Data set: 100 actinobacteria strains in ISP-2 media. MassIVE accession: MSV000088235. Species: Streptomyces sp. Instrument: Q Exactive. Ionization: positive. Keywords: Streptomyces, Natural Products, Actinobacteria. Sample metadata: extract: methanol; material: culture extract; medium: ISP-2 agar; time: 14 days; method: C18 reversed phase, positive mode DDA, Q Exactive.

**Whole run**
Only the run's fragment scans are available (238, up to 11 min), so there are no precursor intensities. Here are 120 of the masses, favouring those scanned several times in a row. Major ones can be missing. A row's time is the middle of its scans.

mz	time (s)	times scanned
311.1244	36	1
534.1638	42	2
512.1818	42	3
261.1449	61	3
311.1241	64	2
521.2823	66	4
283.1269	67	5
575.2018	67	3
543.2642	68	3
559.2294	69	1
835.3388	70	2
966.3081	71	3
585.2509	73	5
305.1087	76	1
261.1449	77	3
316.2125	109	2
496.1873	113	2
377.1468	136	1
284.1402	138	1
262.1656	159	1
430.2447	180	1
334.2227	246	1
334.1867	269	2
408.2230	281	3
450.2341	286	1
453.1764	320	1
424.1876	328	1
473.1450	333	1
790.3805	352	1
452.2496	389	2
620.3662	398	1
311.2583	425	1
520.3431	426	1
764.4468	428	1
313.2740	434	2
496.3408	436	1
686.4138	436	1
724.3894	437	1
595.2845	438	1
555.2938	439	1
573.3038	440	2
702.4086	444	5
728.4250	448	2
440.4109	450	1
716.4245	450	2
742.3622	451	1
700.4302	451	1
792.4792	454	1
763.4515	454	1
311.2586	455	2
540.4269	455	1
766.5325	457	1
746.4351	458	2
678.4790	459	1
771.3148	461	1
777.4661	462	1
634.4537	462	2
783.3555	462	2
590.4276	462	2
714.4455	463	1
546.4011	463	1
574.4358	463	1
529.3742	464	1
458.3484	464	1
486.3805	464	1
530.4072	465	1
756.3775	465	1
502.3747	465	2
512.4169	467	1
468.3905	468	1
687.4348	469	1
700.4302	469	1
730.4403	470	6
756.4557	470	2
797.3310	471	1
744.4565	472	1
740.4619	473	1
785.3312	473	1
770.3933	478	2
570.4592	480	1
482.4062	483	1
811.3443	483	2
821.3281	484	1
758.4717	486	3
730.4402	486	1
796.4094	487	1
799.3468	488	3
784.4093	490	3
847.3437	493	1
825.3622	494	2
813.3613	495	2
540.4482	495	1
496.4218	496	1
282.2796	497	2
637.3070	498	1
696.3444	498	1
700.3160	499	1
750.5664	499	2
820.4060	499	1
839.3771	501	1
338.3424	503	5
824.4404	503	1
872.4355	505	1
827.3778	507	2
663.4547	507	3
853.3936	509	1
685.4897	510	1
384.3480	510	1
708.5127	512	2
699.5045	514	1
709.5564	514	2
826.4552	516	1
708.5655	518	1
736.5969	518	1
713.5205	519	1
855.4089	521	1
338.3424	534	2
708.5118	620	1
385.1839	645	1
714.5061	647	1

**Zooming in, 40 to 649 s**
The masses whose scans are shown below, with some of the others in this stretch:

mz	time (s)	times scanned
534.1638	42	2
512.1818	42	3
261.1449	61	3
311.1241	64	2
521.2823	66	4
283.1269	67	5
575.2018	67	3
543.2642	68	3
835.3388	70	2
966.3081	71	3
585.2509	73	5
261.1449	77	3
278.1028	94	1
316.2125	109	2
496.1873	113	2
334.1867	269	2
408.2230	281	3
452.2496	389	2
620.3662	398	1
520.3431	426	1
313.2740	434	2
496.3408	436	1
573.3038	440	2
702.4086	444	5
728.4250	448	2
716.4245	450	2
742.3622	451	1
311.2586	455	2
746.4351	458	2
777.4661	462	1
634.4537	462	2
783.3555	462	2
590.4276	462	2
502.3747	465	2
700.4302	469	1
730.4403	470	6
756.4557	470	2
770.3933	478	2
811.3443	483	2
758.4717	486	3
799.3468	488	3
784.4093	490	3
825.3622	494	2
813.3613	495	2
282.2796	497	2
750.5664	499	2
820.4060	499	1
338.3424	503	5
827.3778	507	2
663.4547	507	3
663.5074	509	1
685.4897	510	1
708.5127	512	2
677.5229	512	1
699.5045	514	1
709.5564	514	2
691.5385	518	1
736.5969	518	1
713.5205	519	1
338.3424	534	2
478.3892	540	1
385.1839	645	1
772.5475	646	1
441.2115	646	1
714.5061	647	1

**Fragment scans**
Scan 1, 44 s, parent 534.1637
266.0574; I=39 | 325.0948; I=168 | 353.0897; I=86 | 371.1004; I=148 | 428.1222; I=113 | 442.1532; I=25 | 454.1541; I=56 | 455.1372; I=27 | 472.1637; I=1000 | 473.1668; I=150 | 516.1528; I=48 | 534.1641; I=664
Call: Likely formula C21H29N5O8S ([M+Na]+, ion C21H29N5NaO8S+). Another ion of the same compound would help confirm this. Estimated probability 0.75.

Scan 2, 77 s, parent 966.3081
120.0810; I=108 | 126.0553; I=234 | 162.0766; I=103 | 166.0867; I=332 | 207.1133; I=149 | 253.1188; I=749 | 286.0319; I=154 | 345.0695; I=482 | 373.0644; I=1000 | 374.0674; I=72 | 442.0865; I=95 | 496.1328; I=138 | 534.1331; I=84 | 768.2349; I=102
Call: Fragments with one fitting formula: 126.0553 C6H8NO2+, 120.0810 C8H10N+.

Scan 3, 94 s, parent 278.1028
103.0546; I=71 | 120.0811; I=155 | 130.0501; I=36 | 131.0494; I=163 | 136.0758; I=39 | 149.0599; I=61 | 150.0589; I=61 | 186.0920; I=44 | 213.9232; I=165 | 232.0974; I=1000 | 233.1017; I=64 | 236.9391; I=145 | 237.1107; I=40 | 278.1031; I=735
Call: Precursor loses CH2O2 to 232.0974. Likely formula C14H15NO5 ([M+H]+, ion C14H16NO5+). Estimated probability 0.77.
Possible structures (probability): O=C(O)C1CCC(=O)N1C(Cc1ccccc1)C(=O)O as [M+H]+ (in silico): 0.13; 2-[[(1R)-1-carboxy-2-phenylethyl]amino]pentanedioic acid, O=C(O)CCC(NC(Cc1ccccc1)C(=O)O)C(=O)O as [M+H-H2O]+: 0.12; O=C(O)C1CC(=O)N(C(Cc2ccccc2)C(=O)O)C1 as [M+H]+: 0.07; CC(=CC(=O)O)C(=O)NC(Cc1ccccc1)C(=O)O as [M+H]+: 0.04; none of these: 0.64

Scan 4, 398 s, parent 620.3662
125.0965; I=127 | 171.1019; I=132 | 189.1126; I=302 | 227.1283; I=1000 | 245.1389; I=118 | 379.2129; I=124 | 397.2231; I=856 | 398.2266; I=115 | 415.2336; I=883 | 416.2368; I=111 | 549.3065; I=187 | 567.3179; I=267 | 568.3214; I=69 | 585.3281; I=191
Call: Precursor loses H2O + NH3 to 585.3281. Tentative composition C30H54NO12+.

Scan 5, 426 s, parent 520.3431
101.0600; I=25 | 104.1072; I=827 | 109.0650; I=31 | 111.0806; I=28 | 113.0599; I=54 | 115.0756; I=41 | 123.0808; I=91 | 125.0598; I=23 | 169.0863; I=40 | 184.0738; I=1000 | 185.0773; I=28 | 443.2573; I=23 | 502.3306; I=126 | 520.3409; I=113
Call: Lipid LPC 18:2 (C26H50NO7P, [M+H]+), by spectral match. The chain is known only by its carbons and double bonds.

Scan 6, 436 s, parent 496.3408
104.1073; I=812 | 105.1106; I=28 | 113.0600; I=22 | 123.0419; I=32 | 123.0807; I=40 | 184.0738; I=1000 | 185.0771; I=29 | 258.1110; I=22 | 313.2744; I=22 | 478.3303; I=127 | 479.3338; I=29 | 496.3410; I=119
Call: Lipid: LPC 16:0 (C24H50NO7P, [M+H]+). The spectrum gives chain length, not branching or attachment site.

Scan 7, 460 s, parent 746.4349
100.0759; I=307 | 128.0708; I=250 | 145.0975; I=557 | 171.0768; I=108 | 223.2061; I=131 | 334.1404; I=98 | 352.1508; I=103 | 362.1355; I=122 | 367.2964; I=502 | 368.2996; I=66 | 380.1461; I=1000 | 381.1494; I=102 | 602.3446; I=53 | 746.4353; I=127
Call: Likely formula C38H59N5O10 ([M+H]+, ion C38H60N5O10+). Estimated probability 0.93. Likely class: Peptidomimetics.
Possible structures for C38H59N5O10 [M+H]+ (probability): CCCCCCCCCCCC(OC(=O)C(CCCCN(O)C=O)NC(=O)C1COC(c2ccccc2O)=N1)C(C)C(=O)NC1CCCCN(O)C1=O (in silico): 0.22; none of these: 0.78

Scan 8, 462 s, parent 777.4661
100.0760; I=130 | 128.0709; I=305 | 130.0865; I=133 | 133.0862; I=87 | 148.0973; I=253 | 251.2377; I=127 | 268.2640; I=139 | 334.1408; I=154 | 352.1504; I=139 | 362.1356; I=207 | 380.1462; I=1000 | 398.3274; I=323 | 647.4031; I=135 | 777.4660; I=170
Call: Fragments with one fitting formula: 148.0973 C6H14NO3+, 133.0862 C6H13O3+, 130.0865 C6H12NO2+, 128.0709 C6H10NO2+, 100.0760 C5H10NO+.

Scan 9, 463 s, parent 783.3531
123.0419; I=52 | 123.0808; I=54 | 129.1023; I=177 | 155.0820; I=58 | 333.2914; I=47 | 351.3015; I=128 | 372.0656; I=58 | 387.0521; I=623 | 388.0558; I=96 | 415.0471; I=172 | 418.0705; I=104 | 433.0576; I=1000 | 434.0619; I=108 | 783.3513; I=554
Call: Fragments with one fitting formula: 129.1023 C6H13N2O+.

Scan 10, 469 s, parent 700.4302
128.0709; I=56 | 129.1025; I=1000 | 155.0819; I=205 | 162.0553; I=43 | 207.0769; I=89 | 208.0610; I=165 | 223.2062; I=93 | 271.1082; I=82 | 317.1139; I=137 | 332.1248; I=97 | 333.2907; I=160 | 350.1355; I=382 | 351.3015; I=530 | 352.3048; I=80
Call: Fragments with one fitting formula: 129.1025 C6H13N2O+, 128.0709 C6H10NO2+.

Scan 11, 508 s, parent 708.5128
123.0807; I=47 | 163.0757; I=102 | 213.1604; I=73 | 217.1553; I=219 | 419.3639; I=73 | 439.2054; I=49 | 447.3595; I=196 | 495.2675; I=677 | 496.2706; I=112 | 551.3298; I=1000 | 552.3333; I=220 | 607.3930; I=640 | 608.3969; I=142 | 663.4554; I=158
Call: Precursor loses C2H7N to 663.4554. Tentative composition C37H75NO9P+. A better scan would help confirm this.

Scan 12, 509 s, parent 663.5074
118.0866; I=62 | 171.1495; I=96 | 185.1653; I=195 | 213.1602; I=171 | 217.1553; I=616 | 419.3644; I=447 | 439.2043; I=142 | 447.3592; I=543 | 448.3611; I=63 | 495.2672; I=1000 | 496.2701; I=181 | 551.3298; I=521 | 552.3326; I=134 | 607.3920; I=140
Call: Fragments with one fitting formula: 171.1495 C9H19N2O+, 118.0866 C5H12NO2+.

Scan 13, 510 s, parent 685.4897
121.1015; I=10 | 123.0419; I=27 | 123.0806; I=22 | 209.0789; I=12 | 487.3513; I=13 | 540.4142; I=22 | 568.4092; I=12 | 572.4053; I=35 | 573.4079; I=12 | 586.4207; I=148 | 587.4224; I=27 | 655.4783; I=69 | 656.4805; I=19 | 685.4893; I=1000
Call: Precursor loses CH2O to 655.4783. Fragments with one fitting formula: 121.1015 C9H13+. Formula candidates: C39H65N4O6+ 0.21.

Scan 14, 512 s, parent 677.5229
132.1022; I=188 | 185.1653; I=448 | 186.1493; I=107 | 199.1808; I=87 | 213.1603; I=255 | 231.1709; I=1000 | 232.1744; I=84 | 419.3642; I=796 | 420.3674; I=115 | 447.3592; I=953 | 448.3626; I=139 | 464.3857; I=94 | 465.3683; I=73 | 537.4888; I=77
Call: Fragments with one fitting formula: 132.1022 C6H14NO2+. Formula candidates: C36H74N2O7P+ 0.31.

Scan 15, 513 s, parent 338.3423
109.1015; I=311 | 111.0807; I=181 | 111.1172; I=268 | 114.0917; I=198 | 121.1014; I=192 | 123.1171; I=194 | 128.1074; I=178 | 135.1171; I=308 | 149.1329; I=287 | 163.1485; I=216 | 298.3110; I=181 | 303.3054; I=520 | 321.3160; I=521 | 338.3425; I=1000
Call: Ion formula C22H44NO+; adduct and structure open. Estimated probability 0.99.

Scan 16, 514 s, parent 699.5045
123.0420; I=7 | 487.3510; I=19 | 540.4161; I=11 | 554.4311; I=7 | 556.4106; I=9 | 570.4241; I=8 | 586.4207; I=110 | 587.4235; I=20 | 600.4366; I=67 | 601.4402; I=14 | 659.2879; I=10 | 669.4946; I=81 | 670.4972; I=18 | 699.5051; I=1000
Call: Precursor loses CH2O to 669.4946. Tentative composition C38H68N4NaO6+. Estimated probability 0.51.

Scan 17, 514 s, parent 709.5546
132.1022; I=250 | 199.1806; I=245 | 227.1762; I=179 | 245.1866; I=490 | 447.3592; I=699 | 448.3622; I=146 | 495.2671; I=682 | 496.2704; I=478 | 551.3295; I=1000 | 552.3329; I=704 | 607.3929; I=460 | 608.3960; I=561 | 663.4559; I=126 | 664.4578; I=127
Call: Fragments with one fitting formula: 132.1022 C6H14NO2+.

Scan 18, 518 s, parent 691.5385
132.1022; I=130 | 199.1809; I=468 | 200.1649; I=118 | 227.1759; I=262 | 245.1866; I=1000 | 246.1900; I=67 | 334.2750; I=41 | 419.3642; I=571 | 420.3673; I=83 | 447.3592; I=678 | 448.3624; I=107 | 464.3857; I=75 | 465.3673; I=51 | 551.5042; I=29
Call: Tentative composition C39H71N4O6+. Estimated probability 0.54.

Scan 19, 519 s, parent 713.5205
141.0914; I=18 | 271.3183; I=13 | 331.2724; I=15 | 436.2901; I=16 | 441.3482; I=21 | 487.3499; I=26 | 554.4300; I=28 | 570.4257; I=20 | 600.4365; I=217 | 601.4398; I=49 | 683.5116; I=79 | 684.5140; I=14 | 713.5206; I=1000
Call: Precursor loses CH2O to 683.5116. Fragments with one fitting formula: 141.0914 C8H13O2+.

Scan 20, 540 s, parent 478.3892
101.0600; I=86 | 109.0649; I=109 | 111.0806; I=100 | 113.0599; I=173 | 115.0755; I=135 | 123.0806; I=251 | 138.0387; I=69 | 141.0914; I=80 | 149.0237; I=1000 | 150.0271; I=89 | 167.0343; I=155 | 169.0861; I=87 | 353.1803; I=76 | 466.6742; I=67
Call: Ion formula C29H52NO4+; adduct and structure open. Estimated probability 0.98.

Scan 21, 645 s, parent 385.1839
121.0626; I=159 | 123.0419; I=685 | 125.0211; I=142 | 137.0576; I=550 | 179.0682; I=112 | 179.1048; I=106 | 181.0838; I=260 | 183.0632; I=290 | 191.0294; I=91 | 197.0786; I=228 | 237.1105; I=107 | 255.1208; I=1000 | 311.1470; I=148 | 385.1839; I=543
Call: Tentative composition C17H30NaO8+. Estimated probability 0.60.

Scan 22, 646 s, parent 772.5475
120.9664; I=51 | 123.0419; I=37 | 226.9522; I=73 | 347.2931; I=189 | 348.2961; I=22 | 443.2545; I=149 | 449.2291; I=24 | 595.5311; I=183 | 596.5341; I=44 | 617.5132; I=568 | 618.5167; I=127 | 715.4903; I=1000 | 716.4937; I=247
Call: Tentative composition C40H80NNaO9P+. Estimated probability 0.53.

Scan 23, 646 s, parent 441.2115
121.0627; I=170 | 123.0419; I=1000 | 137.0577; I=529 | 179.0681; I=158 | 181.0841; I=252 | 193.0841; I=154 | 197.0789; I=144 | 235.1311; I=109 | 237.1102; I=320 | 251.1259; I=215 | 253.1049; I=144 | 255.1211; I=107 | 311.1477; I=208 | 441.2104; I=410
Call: Likely formula C20H34O9 ([M+Na]+, ion C20H34NaO9+). Estimated probability 0.86.

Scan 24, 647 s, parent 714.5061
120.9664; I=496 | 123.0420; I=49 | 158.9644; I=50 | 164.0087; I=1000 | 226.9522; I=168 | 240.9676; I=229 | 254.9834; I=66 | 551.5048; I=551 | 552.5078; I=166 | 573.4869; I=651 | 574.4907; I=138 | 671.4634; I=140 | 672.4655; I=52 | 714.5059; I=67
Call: Precursor loses C2H8NO4P to 573.4869. A weak lead: PE 32:0, C37H74NO8P, [M+Na]+. Estimated probability 0.69.

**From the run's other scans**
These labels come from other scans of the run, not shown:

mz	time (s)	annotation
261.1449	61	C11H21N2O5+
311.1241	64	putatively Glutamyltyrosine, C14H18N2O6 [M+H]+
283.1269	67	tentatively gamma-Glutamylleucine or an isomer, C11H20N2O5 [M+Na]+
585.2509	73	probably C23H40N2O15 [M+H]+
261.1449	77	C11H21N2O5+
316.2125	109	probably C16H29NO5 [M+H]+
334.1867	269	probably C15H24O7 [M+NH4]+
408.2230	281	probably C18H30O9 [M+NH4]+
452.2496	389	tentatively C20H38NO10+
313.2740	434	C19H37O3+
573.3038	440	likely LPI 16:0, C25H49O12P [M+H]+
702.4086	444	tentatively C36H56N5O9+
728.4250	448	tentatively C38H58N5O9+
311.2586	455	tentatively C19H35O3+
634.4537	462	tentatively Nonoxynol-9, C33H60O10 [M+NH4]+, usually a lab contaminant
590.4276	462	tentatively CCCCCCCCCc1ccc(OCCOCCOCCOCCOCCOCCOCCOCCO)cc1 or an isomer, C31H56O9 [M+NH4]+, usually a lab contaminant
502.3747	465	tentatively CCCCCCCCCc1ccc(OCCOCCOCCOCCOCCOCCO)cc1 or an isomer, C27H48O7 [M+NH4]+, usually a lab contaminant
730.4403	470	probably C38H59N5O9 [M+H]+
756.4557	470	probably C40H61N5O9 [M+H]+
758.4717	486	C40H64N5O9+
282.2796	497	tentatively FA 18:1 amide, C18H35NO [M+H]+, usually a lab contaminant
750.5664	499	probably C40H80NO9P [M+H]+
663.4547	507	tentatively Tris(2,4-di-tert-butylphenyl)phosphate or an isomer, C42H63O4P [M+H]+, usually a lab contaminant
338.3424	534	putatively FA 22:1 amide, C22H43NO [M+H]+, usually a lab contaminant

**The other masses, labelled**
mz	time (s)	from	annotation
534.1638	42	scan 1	probably C21H29N5O8S [M+Na]+
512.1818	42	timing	probably [M+H]+ of the molecule that gives 534.1638 (C21H29N5O8S)
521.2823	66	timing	probably [2M+H]+ of the molecule that gives 283.1269 (tentatively gamma-Glutamylleucine or an isomer)
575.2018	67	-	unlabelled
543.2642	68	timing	probably [2M+Na]+ of the molecule that gives 283.1269 (tentatively gamma-Glutamylleucine or an isomer)
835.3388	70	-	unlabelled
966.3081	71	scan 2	unlabelled
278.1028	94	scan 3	probably C14H15NO5 [M+H]+
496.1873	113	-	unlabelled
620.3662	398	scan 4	tentatively C30H54NO12+
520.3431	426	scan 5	putatively LPC 18:2, C26H50NO7P [M+H]+
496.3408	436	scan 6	LPC 16:0, C24H50NO7P [M+H]+
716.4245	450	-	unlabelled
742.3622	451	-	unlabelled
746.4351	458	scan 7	probably C38H59N5O10 [M+H]+
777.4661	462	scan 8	unlabelled
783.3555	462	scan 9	unlabelled
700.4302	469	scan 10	unlabelled
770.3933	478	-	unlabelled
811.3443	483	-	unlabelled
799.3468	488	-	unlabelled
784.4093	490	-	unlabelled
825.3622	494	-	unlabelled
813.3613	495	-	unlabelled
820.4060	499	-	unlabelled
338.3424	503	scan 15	C22H44NO+
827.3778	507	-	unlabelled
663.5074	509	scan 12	unlabelled
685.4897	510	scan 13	unlabelled
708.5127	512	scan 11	tentatively C37H75NO9P+
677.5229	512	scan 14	unlabelled
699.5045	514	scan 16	tentatively C38H68N4NaO6+
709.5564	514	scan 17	unlabelled
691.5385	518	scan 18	tentatively C39H71N4O6+
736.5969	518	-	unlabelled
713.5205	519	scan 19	unlabelled
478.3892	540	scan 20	C29H52NO4+
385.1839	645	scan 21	tentatively C17H30NaO8+
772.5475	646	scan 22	tentatively C40H80NNaO9P+
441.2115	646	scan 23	probably C20H34O9 [M+Na]+
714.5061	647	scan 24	tentatively PE 32:0, C37H74NO8P [M+Na]+

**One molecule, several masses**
- At 42 s, 2 masses probably come from one molecule, C21H29N5O8S: 534.1638 [M+Na]+ and 512.1818 [M+H]+.
- At 67 s, 3 masses probably come from one molecule, tentatively gamma-Glutamylleucine or an isomer (C11H20N2O5): 283.1269 [M+Na]+, 521.2823 [2M+H]+ and 543.2642 [2M+Na]+.